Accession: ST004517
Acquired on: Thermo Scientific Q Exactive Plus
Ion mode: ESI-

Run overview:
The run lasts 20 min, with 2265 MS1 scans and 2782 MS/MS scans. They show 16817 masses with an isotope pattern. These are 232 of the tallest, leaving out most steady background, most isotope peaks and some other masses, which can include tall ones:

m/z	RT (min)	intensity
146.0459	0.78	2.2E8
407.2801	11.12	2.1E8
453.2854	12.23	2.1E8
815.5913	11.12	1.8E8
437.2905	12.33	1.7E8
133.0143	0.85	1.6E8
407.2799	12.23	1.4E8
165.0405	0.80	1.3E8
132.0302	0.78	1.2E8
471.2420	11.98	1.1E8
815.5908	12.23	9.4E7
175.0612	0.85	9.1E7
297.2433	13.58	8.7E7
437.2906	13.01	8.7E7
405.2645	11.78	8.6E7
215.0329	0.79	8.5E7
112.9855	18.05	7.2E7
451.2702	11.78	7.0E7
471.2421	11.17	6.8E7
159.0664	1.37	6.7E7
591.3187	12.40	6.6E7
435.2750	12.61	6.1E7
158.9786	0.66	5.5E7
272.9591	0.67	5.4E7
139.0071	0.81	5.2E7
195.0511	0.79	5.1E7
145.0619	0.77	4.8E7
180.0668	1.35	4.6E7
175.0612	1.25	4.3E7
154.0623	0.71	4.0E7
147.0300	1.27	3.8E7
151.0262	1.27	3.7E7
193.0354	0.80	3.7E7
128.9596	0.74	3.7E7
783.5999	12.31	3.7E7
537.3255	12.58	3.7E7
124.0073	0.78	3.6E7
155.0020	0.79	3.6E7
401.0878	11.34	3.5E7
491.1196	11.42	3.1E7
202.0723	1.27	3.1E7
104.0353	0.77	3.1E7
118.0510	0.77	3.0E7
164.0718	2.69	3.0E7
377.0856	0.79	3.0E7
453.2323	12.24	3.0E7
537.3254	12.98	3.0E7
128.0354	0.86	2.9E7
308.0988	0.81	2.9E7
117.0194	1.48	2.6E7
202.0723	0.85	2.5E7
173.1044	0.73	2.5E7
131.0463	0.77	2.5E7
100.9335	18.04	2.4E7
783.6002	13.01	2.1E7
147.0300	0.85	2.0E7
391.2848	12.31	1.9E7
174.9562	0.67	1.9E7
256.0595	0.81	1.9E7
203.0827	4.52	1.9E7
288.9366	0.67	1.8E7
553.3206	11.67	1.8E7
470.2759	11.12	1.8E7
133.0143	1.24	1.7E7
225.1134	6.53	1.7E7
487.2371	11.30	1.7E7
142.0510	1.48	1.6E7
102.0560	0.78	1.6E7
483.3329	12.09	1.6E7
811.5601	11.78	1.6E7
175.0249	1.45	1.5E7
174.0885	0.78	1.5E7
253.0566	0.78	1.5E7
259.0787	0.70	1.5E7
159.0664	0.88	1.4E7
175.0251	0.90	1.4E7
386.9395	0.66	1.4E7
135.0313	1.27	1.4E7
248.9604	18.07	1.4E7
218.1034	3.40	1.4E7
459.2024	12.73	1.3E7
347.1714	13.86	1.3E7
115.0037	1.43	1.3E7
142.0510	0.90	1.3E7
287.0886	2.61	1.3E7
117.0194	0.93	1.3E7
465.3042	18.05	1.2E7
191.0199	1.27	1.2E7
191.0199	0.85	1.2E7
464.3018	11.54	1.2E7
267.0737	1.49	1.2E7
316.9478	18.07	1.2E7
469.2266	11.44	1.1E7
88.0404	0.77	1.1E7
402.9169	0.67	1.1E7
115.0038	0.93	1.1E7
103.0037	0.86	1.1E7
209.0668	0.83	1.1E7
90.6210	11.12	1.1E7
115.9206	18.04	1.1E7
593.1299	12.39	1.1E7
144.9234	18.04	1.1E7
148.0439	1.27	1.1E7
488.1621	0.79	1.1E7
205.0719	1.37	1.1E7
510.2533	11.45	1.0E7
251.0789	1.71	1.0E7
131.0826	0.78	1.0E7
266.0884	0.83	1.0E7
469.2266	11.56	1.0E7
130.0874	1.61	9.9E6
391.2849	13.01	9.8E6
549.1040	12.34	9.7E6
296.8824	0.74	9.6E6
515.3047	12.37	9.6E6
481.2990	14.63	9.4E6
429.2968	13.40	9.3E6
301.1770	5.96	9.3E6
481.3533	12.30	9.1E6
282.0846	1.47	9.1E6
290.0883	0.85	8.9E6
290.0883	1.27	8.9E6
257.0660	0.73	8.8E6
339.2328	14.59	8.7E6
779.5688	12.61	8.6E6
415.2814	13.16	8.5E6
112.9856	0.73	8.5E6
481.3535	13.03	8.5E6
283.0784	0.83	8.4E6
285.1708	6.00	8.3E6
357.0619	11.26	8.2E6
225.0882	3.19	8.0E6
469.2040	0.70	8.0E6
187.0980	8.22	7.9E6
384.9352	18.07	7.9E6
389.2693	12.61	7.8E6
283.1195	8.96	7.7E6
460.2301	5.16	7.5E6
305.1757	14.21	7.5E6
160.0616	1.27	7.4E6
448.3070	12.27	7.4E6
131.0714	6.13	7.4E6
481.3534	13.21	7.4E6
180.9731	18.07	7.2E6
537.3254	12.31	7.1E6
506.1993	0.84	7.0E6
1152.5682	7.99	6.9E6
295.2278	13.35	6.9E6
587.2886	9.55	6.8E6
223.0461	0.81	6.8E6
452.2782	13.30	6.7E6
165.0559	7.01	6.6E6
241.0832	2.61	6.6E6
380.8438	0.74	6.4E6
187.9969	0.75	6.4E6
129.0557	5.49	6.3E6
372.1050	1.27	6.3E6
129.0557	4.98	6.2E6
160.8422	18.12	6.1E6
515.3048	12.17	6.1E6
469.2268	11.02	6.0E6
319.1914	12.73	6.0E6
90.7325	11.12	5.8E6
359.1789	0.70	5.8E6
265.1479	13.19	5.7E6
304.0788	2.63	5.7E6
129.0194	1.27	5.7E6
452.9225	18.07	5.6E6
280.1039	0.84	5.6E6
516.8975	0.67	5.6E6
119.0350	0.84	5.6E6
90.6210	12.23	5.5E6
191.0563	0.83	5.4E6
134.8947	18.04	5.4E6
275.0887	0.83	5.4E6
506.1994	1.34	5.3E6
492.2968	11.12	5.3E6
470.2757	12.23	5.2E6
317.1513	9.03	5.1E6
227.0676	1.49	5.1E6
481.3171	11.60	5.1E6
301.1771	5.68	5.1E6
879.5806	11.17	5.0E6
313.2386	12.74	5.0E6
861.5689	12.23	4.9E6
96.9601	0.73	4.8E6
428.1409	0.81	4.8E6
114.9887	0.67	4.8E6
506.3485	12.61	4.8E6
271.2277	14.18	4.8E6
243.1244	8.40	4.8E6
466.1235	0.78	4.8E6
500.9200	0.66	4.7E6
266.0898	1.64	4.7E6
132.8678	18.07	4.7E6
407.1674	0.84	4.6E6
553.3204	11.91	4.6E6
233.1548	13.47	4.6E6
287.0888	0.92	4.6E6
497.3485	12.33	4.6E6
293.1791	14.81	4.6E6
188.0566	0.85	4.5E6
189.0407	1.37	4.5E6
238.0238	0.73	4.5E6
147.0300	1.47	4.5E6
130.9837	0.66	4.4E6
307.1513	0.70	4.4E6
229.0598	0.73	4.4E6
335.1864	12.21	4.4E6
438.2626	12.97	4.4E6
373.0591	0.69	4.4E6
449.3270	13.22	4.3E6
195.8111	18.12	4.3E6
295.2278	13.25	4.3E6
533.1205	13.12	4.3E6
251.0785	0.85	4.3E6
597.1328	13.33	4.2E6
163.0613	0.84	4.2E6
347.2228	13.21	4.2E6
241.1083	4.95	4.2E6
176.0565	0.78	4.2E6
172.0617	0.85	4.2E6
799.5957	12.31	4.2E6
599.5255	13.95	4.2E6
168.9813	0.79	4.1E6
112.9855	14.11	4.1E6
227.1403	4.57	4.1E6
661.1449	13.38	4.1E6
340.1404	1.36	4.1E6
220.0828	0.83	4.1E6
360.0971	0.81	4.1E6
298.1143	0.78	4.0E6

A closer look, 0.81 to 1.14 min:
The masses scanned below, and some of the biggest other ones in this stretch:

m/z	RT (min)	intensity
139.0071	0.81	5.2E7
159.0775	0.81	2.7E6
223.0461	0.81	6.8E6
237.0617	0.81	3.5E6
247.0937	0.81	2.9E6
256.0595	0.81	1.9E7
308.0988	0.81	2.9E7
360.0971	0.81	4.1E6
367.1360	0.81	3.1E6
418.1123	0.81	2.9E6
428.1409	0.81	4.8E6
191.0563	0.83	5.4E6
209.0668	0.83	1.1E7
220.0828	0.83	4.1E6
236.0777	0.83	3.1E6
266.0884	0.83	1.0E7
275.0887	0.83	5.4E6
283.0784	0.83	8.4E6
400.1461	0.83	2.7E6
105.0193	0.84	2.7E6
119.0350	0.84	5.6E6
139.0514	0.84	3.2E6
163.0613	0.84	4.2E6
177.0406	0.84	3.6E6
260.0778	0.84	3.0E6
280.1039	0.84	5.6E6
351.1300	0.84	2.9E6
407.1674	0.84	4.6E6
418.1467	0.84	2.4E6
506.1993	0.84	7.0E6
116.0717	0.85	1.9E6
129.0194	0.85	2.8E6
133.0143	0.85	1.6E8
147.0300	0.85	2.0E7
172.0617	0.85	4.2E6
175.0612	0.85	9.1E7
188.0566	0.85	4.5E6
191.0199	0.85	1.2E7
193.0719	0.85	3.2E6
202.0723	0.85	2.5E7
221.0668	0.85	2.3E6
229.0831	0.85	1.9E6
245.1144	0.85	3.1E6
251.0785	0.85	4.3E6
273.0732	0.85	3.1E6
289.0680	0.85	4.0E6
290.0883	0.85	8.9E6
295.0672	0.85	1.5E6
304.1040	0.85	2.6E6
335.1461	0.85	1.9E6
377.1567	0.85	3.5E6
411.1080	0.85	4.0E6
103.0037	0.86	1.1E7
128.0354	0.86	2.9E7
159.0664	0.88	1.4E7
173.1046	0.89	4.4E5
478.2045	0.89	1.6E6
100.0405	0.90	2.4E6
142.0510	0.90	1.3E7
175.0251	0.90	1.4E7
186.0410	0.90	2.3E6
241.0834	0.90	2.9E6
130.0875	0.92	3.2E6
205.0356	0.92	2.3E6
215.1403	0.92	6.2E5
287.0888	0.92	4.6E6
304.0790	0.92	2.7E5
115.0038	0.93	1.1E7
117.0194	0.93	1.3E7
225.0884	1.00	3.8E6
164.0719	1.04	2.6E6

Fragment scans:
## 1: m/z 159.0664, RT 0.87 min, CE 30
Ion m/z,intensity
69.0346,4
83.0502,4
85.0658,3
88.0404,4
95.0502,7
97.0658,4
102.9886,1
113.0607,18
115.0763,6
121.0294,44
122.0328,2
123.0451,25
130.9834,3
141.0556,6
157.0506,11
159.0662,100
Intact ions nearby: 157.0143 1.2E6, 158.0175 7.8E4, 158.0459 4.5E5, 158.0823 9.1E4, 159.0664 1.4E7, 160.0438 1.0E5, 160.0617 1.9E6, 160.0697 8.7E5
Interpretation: Ion formula C7H11O4-; adduct and structure open. (p = 1.00).
Peaks: 69.0346 C4H5O- | 83.0502 C5H7O- | 85.0658 C5H9O- | 95.0502 C6H7O- | 97.0658 C6H9O- | 113.0607 C6H9O2- | 115.0763 C6H11O2- | 123.0451 C7H7O2- | 141.0556 C7H9O3- | 159.0662 precursor

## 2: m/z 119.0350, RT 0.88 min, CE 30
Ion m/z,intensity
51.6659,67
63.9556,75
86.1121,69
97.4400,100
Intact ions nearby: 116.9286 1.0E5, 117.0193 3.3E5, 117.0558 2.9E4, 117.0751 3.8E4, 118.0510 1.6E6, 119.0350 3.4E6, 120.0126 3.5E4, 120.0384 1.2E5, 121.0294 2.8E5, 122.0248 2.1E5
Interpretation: Ion formula probably C4H7O4-. Possibly formed in the source. Much of the strong signal is not assigned to this ion.

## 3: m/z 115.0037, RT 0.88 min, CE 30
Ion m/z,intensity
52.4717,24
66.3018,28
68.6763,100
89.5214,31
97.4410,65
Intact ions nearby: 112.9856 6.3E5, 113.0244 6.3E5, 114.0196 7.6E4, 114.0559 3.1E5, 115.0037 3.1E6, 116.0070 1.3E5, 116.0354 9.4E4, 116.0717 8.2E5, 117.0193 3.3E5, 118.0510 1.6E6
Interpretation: Ion formula C4H3O4-; adduct and structure open. This ion alone may not settle the call. Much of the strong signal is not assigned to this ion.

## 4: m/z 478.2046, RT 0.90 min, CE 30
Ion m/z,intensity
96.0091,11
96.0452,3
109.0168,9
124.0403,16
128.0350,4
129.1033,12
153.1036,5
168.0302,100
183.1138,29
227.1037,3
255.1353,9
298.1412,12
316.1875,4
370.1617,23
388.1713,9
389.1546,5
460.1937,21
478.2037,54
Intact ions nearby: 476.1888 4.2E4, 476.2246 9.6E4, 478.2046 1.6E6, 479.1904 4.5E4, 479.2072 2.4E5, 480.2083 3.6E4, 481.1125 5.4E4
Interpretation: Ion C19H32N3O11-, likely [M-H]- of C19H33N3O11; structure open. (p = 0.97).
Peaks: 96.0091 C4H2NO2- | 124.0403 C6H6NO2- | 128.0350 C5H6NO3- | 129.1033 C6H13N2O- | 153.1036 C8H13N2O- | 168.0302 C7H6NO4- | 183.1138 C9H15N2O2- | 255.1353 C12H19N2O4- | 298.1412 C13H20N3O5- | 316.1875 C14H26N3O5- | 370.1617 C16H24N3O7- | 388.1713 C16H26N3O8- | 460.1937 C19H30N3O10- | 478.2037 precursor

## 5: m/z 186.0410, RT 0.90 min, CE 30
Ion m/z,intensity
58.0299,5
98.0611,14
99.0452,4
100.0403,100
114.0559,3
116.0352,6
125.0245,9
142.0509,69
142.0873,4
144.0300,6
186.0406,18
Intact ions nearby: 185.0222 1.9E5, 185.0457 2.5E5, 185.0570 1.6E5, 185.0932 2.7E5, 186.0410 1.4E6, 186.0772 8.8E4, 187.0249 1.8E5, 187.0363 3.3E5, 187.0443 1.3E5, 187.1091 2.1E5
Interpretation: Ion C7H8NO5-, likely [M-H]- of C7H9NO5; structure open. (p = 0.96).
Ranked candidates for C7H9NO5 [M-H]-: 2-acetamidopent-2-enedioic acid, CC(=O)NC(=CCC(=O)O)C(=O)O: 0.18 | Macpca, O=C(O)CC(=O)NC1(C(=O)O)CC1: 0.15 | other: 0.67
Peaks: 58.0299 C2H4NO- | 98.0611 C5H8NO- | 100.0403 C4H6NO2- | 116.0352 C4H6NO3- | 125.0245 C6H5O3- | 142.0509 C6H8NO3- | 144.0300 C5H6NO4- | 186.0406 precursor

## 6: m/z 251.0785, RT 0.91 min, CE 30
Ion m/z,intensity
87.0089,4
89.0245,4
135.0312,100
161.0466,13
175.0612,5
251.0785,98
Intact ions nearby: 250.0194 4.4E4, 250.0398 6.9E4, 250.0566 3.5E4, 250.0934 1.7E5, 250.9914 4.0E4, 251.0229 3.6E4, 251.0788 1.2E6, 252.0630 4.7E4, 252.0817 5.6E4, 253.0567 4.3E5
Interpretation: Ion formula C10H11N4O4-; adduct and structure open. (p = 1.00).
Peaks: 135.0312 C5H3N4O- | 161.0466 C7H5N4O- | 251.0785 precursor

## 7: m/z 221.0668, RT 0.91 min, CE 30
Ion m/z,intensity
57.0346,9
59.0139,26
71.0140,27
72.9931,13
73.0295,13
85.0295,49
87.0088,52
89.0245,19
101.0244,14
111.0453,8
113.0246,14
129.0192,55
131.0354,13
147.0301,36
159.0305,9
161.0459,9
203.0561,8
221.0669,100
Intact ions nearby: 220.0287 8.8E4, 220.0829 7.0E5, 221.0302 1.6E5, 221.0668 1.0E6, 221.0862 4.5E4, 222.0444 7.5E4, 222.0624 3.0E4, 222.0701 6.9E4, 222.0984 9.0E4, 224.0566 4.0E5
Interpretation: Ion formula C8H13O7-; adduct and structure open. (p = 1.00).
Peaks: 57.0346 C3H5O- | 59.0139 C2H3O2- | 71.0140 C3H3O2- | 72.9931 C2HO3- | 73.0295 C3H5O2- | 85.0295 C4H5O2- | 87.0088 C3H3O3- | 89.0245 C3H5O3- | 101.0244 C4H5O3- | 111.0453 C6H7O2- | 113.0246 C5H5O3- | 129.0192 C5H5O4- | 131.0354 C5H7O4- | 147.0301 C5H7O5- | 159.0305 C6H7O5- | 161.0459 C6H9O5- | 203.0561 C8H11O6- | 221.0669 precursor

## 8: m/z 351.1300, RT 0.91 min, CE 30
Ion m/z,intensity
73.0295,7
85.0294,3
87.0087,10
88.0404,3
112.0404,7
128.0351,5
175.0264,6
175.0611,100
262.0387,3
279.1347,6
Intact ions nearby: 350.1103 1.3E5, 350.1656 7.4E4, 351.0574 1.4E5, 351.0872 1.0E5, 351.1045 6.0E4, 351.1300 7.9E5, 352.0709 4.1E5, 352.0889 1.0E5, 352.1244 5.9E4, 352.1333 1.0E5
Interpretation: Comes out with scan 7, and together they fit one molecule, C7H12O5, as [M+HCOO]- there and [2M-H]- here. The ion is then C14H23O10-.
Peaks: 73.0295 C3H5O2- | 87.0087 C3H3O3- | 175.0611 C7H11O5-

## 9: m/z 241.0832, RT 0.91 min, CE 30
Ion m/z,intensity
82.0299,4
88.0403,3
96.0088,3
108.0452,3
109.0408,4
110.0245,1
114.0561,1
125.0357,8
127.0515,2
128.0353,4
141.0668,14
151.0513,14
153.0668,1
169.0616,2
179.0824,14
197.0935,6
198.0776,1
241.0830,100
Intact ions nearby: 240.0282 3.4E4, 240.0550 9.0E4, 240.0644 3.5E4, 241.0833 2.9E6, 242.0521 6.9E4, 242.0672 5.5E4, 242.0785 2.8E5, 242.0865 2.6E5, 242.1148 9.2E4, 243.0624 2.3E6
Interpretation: Ion formula C10H13N2O5-; adduct and structure open. (p = 0.99).
Peaks: 82.0299 C4H4NO- | 88.0403 C3H6NO2- | 96.0088 C4H2NO2- | 108.0452 C6H6NO- | 109.0408 C5H5N2O- | 110.0245 C5H4NO2- | 114.0561 C5H8NO2- | 125.0357 C5H5N2O2- | 127.0515 C5H7N2O2- | 128.0353 C5H6NO3- | 141.0668 C6H9N2O2- | 151.0513 C7H7N2O2- | 153.0668 C7H9N2O2- | 169.0616 C7H9N2O3- | 179.0824 C9H11N2O2- | 197.0935 C9H13N2O3- | 198.0776 C9H12NO4- | 241.0830 precursor

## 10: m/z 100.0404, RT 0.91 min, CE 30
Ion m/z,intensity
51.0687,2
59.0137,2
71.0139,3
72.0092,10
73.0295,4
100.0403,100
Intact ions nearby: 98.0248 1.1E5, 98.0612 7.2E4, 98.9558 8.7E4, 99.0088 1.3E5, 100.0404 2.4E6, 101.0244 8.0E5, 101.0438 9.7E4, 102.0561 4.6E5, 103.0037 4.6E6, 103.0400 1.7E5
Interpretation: Appears at about the same time as scan 5, whose fragments include this mass, so it may be a piece broken off in the ion source. From this scan alone: Ion formula C4H6NO2-; adduct and structure open. (p = 1.00).
Peaks: 59.0137 C2H3O2- | 71.0139 C3H3O2- | 72.0092 C2H2NO2- | 73.0295 C3H5O2- | 100.0403 precursor

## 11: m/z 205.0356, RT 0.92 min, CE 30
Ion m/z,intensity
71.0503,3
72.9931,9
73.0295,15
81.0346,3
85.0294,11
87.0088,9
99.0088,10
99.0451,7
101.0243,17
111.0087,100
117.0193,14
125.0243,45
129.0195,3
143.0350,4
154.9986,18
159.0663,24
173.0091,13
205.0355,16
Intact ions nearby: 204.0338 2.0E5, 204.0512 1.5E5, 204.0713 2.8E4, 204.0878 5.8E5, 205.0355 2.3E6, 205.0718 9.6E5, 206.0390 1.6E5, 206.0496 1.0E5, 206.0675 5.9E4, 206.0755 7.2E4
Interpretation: Ion formula C7H9O7-; adduct and structure open. (p = 1.00).
Peaks: 72.9931 C2HO3- | 73.0295 C3H5O2- | 85.0294 C4H5O2- | 87.0088 C3H3O3- | 99.0088 C4H3O3- | 99.0451 C5H7O2- | 101.0243 C4H5O3- | 111.0087 C5H3O3- | 117.0193 C4H5O4- | 125.0243 C6H5O3- | 143.0350 C6H7O4- | 173.0091 C6H5O6- | 205.0355 precursor

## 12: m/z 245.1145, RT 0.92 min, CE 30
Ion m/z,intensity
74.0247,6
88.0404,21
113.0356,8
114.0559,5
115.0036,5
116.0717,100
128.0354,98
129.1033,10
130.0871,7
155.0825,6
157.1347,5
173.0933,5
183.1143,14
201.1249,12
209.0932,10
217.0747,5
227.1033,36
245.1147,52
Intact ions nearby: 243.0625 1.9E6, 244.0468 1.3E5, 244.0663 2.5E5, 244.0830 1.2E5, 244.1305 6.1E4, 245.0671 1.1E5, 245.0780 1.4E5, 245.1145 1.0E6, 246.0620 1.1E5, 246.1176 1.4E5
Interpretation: Ion formula C10H17N2O5-; adduct and structure open. (p = 1.00).
Peaks: 74.0247 C2H4NO2- | 88.0404 C3H6NO2- | 113.0356 C4H5N2O2- | 114.0559 C5H8NO2- | 115.0036 C4H3O4- | 116.0717 C5H10NO2- | 128.0354 C5H6NO3- | 129.1033 C6H13N2O- | 130.0871 C6H12NO2- | 155.0825 C7H11N2O2- | 157.1347 C8H17N2O- | 173.0933 C7H13N2O3- | 183.1143 C9H15N2O2- | 201.1249 C9H17N2O3- | 209.0932 C10H13N2O3- | 227.1033 C10H15N2O4- | 245.1147 precursor

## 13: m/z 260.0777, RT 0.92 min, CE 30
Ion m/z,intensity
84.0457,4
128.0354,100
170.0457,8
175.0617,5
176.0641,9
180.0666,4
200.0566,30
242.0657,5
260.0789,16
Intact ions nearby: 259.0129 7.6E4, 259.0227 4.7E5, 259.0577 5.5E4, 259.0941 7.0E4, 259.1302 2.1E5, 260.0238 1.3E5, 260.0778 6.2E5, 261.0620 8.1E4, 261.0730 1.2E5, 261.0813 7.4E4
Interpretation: Ion formula C10H14NO7-; adduct and structure open. (p = 1.00). Likely class: Carboxylic acids and derivatives.
Peaks: 128.0354 C5H6NO3- | 170.0457 C7H8NO4- | 175.0617 C7H11O5- | 180.0666 C9H10NO3- | 200.0566 C8H10NO5- | 260.0789 precursor

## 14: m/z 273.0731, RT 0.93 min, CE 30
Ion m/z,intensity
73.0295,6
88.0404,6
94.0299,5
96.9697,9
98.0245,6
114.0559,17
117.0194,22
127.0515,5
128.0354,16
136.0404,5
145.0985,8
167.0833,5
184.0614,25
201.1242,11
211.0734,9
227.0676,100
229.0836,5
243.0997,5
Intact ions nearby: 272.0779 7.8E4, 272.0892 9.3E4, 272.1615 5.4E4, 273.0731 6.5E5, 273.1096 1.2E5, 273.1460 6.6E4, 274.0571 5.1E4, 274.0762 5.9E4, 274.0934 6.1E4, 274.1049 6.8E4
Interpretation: Ion formula C10H13N2O7-; adduct and structure open. (p = 1.00).
Peaks: 73.0295 C3H5O2- | 88.0404 C3H6NO2- | 94.0299 C5H4NO- | 98.0245 C4H4NO2- | 114.0559 C5H8NO2- | 117.0194 C4H5O4- | 127.0515 C5H7N2O2- | 128.0354 C5H6NO3- | 136.0404 C7H6NO2- | 167.0833 C8H11N2O2- | 184.0614 C8H10NO4- | 227.0676 C9H11N2O5- | 229.0836 C9H13N2O5-

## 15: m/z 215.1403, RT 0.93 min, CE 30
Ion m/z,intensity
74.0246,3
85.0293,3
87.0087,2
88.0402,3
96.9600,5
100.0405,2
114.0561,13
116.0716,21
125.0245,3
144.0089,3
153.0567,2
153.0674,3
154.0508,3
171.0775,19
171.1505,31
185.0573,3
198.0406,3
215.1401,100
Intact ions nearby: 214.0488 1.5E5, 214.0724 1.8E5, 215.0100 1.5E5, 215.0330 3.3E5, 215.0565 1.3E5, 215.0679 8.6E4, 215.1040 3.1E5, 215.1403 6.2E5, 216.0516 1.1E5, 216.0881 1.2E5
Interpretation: Tentatively Valylvaline, CC(C)C(N)C(=O)NC(C(=O)O)C(C)C or a related isomer (C10H20N2O3, [M-H]-). (p = 0.58) The spectrum may be mixed.
Ranked candidates for C10H20N2O3 [M-H]-: Valylvaline, CC(C)C(N)C(=O)NC(C(=O)O)C(C)C: 0.43 | 2-(2-aminopentanoylamino)-3-methylbutanoic acid, CCCC(N)C(=O)NC(C(=O)O)C(C)C: 0.04 | 2-[[(2S)-2-amino-3-methylbutanoyl]amino]pentanoic acid, CCCC(NC(=O)C(N)C(C)C)C(=O)O: 0.04 | other: 0.49
Peaks: 74.0246 C2H4NO2- | 85.0293 C4H5O2- | 87.0087 C3H3O3- | 88.0402 C3H6NO2- | 100.0405 C4H6NO2- | 114.0561 C5H8NO2- | 116.0716 C5H10NO2- | 153.0674 C7H9N2O2- | 171.0775 C7H11N2O3- | 171.1505 C9H19N2O- | 215.1401 precursor

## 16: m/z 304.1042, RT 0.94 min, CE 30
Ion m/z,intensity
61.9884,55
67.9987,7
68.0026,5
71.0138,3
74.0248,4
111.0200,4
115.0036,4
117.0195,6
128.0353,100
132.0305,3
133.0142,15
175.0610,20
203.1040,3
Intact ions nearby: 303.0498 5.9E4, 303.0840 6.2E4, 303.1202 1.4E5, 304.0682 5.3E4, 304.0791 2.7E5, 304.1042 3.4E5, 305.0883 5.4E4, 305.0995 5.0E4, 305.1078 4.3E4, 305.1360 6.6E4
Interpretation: Ion formula probably C12H18NO8-. (p = 0.88) The spectrum may be mixed.
Peaks: 115.0036 C4H3O4- | 117.0195 C4H5O4- | 128.0353 C5H6NO3- | 133.0142 C4H5O5- | 175.0610 C7H11O5-

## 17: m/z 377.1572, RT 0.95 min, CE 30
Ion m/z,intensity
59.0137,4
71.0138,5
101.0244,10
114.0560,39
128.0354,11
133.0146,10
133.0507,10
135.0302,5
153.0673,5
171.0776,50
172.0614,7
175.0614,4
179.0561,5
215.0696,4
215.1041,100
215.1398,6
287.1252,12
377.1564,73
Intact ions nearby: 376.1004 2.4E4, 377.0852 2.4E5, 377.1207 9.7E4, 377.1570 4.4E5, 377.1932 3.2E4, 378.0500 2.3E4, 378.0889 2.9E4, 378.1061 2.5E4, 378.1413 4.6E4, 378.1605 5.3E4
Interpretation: Ion formula C15H25N2O9-; adduct and structure open. (p = 0.96).
Peaks: 59.0137 C2H3O2- | 71.0138 C3H3O2- | 101.0244 C4H5O3- | 114.0560 C5H8NO2- | 128.0354 C5H6NO3- | 133.0146 C4H5O5- | 133.0507 C5H9O4- | 135.0302 C4H7O5- | 153.0673 C7H9N2O2- | 171.0776 C7H11N2O3- | 172.0614 C7H10NO4- | 179.0561 C6H11O6- | 215.1041 C9H15N2O4- | 215.1398 C10H19N2O3- | 287.1252 C12H19N2O6- | 377.1564 precursor

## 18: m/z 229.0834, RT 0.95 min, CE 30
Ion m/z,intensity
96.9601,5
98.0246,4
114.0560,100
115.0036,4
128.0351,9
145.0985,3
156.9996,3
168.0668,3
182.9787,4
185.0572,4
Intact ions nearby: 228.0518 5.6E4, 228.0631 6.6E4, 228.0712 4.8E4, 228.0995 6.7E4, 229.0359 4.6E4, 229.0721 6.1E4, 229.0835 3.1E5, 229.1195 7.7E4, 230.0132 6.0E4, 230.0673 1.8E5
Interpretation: Ion formula C9H13N2O5-; adduct and structure open. (p = 1.00). Likely class: Carboxylic acids and derivatives. Possibly formed in the source.
Peaks: 114.0560 C5H8NO2- | 128.0351 C5H6NO3-

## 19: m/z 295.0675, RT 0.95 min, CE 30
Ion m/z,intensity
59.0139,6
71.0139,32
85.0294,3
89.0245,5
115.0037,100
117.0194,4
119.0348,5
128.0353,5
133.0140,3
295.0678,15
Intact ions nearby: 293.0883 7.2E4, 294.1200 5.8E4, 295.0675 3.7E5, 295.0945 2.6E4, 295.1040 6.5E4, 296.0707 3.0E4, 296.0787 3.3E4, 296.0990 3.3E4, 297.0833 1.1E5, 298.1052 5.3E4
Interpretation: Ion formula C10H15O10-; adduct and structure open. (p = 1.00).
Peaks: 59.0139 C2H3O2- | 71.0139 C3H3O2- | 89.0245 C3H5O3- | 115.0037 C4H3O4- | 119.0348 C4H7O4- | 295.0678 precursor

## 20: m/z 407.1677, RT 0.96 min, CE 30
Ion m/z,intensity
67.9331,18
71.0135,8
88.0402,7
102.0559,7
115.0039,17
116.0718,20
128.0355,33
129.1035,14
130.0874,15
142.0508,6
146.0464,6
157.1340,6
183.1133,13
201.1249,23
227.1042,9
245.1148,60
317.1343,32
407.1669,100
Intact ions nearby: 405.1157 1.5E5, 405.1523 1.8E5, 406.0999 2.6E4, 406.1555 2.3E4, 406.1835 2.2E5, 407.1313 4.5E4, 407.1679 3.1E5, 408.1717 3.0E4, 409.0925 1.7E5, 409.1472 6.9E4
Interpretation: Ion formula C16H27N2O10-; adduct and structure open. (p = 1.00). Likely class: Carboxylic acids and derivatives.
Peaks: 71.0135 C3H3O2- | 88.0402 C3H6NO2- | 102.0559 C4H8NO2- | 115.0039 C4H3O4- | 116.0718 C5H10NO2- | 128.0355 C5H6NO3- | 129.1035 C6H13N2O- | 130.0874 C6H12NO2- | 142.0508 C6H8NO3- | 146.0464 C5H8NO4- | 157.1340 C8H17N2O- | 183.1133 C9H15N2O2- | 201.1249 C9H17N2O3- | 227.1042 C10H15N2O4- | 245.1148 C10H17N2O5- | 317.1343 C13H21N2O7- | 407.1669 precursor

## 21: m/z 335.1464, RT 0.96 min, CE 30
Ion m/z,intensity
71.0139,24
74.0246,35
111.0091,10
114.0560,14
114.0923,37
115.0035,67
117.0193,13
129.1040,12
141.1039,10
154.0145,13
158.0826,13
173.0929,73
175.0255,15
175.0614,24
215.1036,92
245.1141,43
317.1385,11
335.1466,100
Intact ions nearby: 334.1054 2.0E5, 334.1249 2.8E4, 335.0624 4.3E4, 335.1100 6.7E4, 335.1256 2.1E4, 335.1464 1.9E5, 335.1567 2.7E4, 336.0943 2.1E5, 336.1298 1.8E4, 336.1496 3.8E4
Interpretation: Ion formula C13H23N2O8-; adduct and structure open. (p = 1.00).
Peaks: 71.0139 C3H3O2- | 74.0246 C2H4NO2- | 111.0091 C5H3O3- | 114.0560 C5H8NO2- | 114.0923 C6H12NO- | 115.0035 C4H3O4- | 117.0193 C4H5O4- | 129.1040 C6H13N2O- | 141.1039 C7H13N2O- | 154.0145 C6H4NO4- | 158.0826 C7H12NO3- | 173.0929 C7H13N2O3- | 175.0255 C6H7O6- | 175.0614 C7H11O5- | 215.1036 C9H15N2O4- | 245.1141 C10H17N2O5- | 335.1466 precursor

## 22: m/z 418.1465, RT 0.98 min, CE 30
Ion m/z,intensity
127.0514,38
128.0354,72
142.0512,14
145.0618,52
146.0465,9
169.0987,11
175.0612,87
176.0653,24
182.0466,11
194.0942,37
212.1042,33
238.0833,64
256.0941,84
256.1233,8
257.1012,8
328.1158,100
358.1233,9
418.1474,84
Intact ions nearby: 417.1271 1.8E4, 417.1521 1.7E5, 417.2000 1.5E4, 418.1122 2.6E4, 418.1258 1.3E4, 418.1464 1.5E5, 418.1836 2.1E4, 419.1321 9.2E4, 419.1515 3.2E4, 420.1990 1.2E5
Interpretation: Ion formula probably C16H24N3O10-. (p = 0.59).
Peaks: 127.0514 C5H7N2O2- | 128.0354 C5H6NO3- | 142.0512 C6H8NO3- | 145.0618 C5H9N2O3- | 146.0465 C5H8NO4- | 169.0987 C8H13N2O2- | 175.0612 C7H11O5- | 182.0466 C8H8NO4- | 194.0942 C9H12N3O2- | 212.1042 C9H14N3O3- | 238.0833 C10H12N3O4- | 256.0941 C10H14N3O5- | 328.1158 C13H18N3O7- | 418.1474 precursor

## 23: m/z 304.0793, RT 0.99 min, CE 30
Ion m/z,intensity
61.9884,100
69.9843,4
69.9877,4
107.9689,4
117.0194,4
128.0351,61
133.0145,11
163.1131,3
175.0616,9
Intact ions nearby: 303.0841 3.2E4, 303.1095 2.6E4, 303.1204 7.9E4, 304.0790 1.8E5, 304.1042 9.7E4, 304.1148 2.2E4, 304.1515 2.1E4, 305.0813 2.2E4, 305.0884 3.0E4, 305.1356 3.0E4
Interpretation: Comes out with scan 9, and the two masses fit one molecule, C10H14N2O5, as [M-H]- there and [M+NO3]- here. From this scan alone: Formula candidates: C10H14N3O8-, score 0.23; C11H18N3O3S2-, score 0.21. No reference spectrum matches.

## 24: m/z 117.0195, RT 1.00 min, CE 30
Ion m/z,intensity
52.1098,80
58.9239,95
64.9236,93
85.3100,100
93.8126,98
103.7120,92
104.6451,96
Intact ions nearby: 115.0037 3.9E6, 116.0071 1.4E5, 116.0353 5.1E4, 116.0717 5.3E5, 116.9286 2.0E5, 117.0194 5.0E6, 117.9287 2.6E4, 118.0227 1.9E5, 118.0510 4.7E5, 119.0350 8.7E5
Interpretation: Ion formula probably C4H5O4-. Possibly formed in the source. Much of the strong signal is not assigned to this ion.

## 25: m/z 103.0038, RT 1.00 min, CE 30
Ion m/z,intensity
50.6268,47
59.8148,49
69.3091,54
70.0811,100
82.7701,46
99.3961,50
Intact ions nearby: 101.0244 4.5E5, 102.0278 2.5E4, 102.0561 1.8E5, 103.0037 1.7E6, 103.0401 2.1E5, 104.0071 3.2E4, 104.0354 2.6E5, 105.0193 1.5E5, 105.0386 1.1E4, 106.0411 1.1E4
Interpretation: Ion formula probably C3H3O4-. Possibly formed in the source. Much of the strong signal is not assigned to this ion.

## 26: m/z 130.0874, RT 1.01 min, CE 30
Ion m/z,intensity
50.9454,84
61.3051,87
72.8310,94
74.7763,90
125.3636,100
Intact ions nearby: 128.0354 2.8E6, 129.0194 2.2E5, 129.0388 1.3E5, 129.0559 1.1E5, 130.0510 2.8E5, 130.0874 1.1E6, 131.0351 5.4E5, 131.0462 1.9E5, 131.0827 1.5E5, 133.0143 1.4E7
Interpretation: Ion formula C6H12NO2-; adduct and structure open. A better scan would help confirm this. Much of the strong signal is not assigned to this ion.

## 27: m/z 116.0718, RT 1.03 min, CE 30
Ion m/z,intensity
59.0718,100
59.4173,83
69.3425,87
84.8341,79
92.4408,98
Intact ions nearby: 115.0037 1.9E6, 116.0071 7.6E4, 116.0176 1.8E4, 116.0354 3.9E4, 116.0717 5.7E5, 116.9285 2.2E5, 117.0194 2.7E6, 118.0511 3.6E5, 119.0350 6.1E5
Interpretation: Elutes with scan 20, whose fragments include this mass, so it may be a piece broken off in the ion source. Without that clue: Ion formula C5H10NO2-; adduct and structure open. A better scan would help confirm this. Much of the strong signal is not assigned to this ion.

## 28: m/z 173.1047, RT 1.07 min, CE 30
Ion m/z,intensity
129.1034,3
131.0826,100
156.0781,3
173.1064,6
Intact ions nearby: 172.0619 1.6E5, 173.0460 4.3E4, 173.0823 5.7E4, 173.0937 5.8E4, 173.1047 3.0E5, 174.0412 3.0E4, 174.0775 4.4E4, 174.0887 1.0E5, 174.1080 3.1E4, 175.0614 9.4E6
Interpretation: [M-H]- of C6H14N4O2; best candidate, uncertain: Arginine, NC(N)=NCCCC(N)C(=O)O. (p = 0.65).
Ranked candidates for C6H14N4O2 [M-H]-: Arginine, NC(N)=NCCCC(N)C(=O)O: 0.65 | other: 0.35
Peaks: 131.0826 C5H11N2O2- | 173.1064 precursor

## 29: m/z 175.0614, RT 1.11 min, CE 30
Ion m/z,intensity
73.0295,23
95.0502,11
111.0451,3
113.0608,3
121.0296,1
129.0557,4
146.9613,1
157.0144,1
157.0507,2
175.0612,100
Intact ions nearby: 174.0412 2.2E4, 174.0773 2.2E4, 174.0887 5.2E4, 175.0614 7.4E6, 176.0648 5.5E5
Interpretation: Comes out with scan 7, and the two masses fit one molecule, C7H12O5, as [M+HCOO]- there and [M-H]- here. The ion is then C7H11O5-.
Peaks: 73.0295 C3H5O2- | 95.0502 C6H7O- | 111.0451 C6H7O2- | 113.0608 C6H9O2- | 129.0557 C6H9O3- | 157.0507 C7H9O4- | 175.0612 precursor

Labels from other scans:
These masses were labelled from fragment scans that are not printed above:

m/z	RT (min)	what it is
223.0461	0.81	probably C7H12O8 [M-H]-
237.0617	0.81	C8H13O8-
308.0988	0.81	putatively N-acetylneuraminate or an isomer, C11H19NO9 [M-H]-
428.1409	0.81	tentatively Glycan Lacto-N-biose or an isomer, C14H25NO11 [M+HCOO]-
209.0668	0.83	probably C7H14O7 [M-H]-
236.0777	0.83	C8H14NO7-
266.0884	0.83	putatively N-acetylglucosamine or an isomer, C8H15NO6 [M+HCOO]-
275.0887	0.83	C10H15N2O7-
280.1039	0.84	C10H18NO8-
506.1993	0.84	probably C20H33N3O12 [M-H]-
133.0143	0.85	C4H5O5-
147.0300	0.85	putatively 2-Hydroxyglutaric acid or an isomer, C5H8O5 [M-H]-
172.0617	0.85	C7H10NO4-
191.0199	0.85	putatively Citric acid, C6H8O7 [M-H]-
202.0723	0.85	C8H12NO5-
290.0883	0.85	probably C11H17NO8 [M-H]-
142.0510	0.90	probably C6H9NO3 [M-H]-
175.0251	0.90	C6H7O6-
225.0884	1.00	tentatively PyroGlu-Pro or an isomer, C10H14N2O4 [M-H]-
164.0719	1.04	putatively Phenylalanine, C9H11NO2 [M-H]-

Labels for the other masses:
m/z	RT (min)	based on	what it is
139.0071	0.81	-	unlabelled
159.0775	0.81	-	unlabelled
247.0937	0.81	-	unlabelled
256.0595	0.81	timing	probably [M+Cl]- of the molecule that gives 266.0884 (putatively N-acetylglucosamine or an isomer)
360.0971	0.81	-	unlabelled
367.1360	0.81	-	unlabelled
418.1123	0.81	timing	probably [M+Cl]- of the molecule that gives 428.1409 (tentatively Glycan Lacto-N-biose or an isomer)
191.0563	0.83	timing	probably [M-H-H2O]- of the molecule that gives 209.0668 (C7H14O7)
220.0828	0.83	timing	probably [M-H]- of the molecule that gives 266.0884 (putatively N-acetylglucosamine or an isomer)
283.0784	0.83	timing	probably [M+NO3]- of the molecule that gives 266.0884 (putatively N-acetylglucosamine or an isomer)
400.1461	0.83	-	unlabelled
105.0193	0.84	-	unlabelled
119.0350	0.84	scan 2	tentatively C4H7O4- (the spectrum may be mixed)
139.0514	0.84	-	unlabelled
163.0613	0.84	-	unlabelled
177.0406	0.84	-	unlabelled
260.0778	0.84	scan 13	C10H14NO7-
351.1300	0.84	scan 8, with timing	probably [2M-H]- of the molecule that gives 221.0668 (C7H12O5)
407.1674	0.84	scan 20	C16H27N2O10-
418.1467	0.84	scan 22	tentatively C16H24N3O10-
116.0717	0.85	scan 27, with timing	C5H10NO2-, probably an in-source fragment of the molecule that gives 407.1674 (C16H27N2O10-)
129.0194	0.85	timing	probably [M-H-H2O]- of the molecule that gives 147.0300 (putatively 2-Hydroxyglutaric acid or an isomer)
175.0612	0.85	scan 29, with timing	probably [M-H]- of the molecule that gives 221.0668 (C7H12O5)
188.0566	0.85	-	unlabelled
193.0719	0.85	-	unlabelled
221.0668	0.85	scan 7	C8H13O7-, which with 175.0612 and 351.1300 fits [M+HCOO]- of C7H12O5
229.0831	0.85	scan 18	C9H13N2O5-
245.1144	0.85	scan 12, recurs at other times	C10H17N2O5- (perhaps background, or a peak's tail)
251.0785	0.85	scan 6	C10H11N4O4-
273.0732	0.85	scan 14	C10H13N2O7-
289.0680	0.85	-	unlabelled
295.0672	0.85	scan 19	C10H15O10-
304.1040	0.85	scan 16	tentatively C12H18NO8- (the spectrum may be mixed)
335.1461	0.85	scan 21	C13H23N2O8-
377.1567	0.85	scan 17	C15H25N2O9-
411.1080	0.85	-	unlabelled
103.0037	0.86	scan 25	tentatively C3H3O4- (the spectrum may be mixed)
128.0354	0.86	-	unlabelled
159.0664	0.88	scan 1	C7H11O4-
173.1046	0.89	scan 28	tentatively Arginine, C6H14N4O2 [M-H]-
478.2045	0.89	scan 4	probably C19H33N3O11 [M-H]-
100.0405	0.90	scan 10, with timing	C4H6NO2-, probably an in-source fragment of the molecule that gives 186.0410 (C7H9NO5)
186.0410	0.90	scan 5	probably C7H9NO5 [M-H]-
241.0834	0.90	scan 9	C10H13N2O5-, which with 287.0888 and 304.0790 fits [M-H]- of C10H14N2O5
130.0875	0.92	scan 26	probably C6H12NO2- (the spectrum may be mixed)
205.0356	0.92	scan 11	C7H9O7-
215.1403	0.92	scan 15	tentatively Valylvaline or an isomer, C10H20N2O3 [M-H]- (the spectrum may be mixed)
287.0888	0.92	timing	probably [M+HCOO]- of the molecule that gives 241.0834 (C10H14N2O5)
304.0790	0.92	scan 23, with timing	probably [M+NO3]- of the molecule that gives 241.0834 (C10H14N2O5)
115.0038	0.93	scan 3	probably C4H3O4- (the spectrum may be mixed)
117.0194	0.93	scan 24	tentatively C4H5O4- (the spectrum may be mixed)

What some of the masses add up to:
- At 0.81 min, 2 masses probably come from one molecule, tentatively Glycan Lacto-N-biose or an isomer (C14H25NO11): 428.1409 [M+HCOO]- and 418.1123 [M+Cl]-.
- At 0.83 min, 4 masses probably come from one molecule, putatively N-acetylglucosamine or an isomer (C8H15NO6): 266.0884 [M+HCOO]-, 220.0828 [M-H]-, 256.0595 [M+Cl]- and 283.0784 [M+NO3]-.
- At 0.83 min, 2 masses probably come from one molecule, C7H14O7: 209.0668 [M-H]- and 191.0563 [M-H-H2O]-.
- At 0.85 min, 2 masses probably come from one molecule, putatively 2-Hydroxyglutaric acid or an isomer (C5H8O5): 147.0300 [M-H]- and 129.0194 [M-H-H2O]-.
- At 0.85 min, 3 masses probably come from one molecule, C7H12O5: 221.0668 [M+HCOO]-, 175.0612 [M-H]- and 351.1300 [2M-H]-.
- At 0.90 min, 2 masses probably come from one molecule, C7H9NO5: 186.0410 [M-H]- and 100.0405 fragment.
- At 0.90 min, 3 masses probably come from one molecule, C10H14N2O5: 241.0834 [M-H]-, 287.0888 [M+HCOO]- and 304.0790 [M+NO3]-.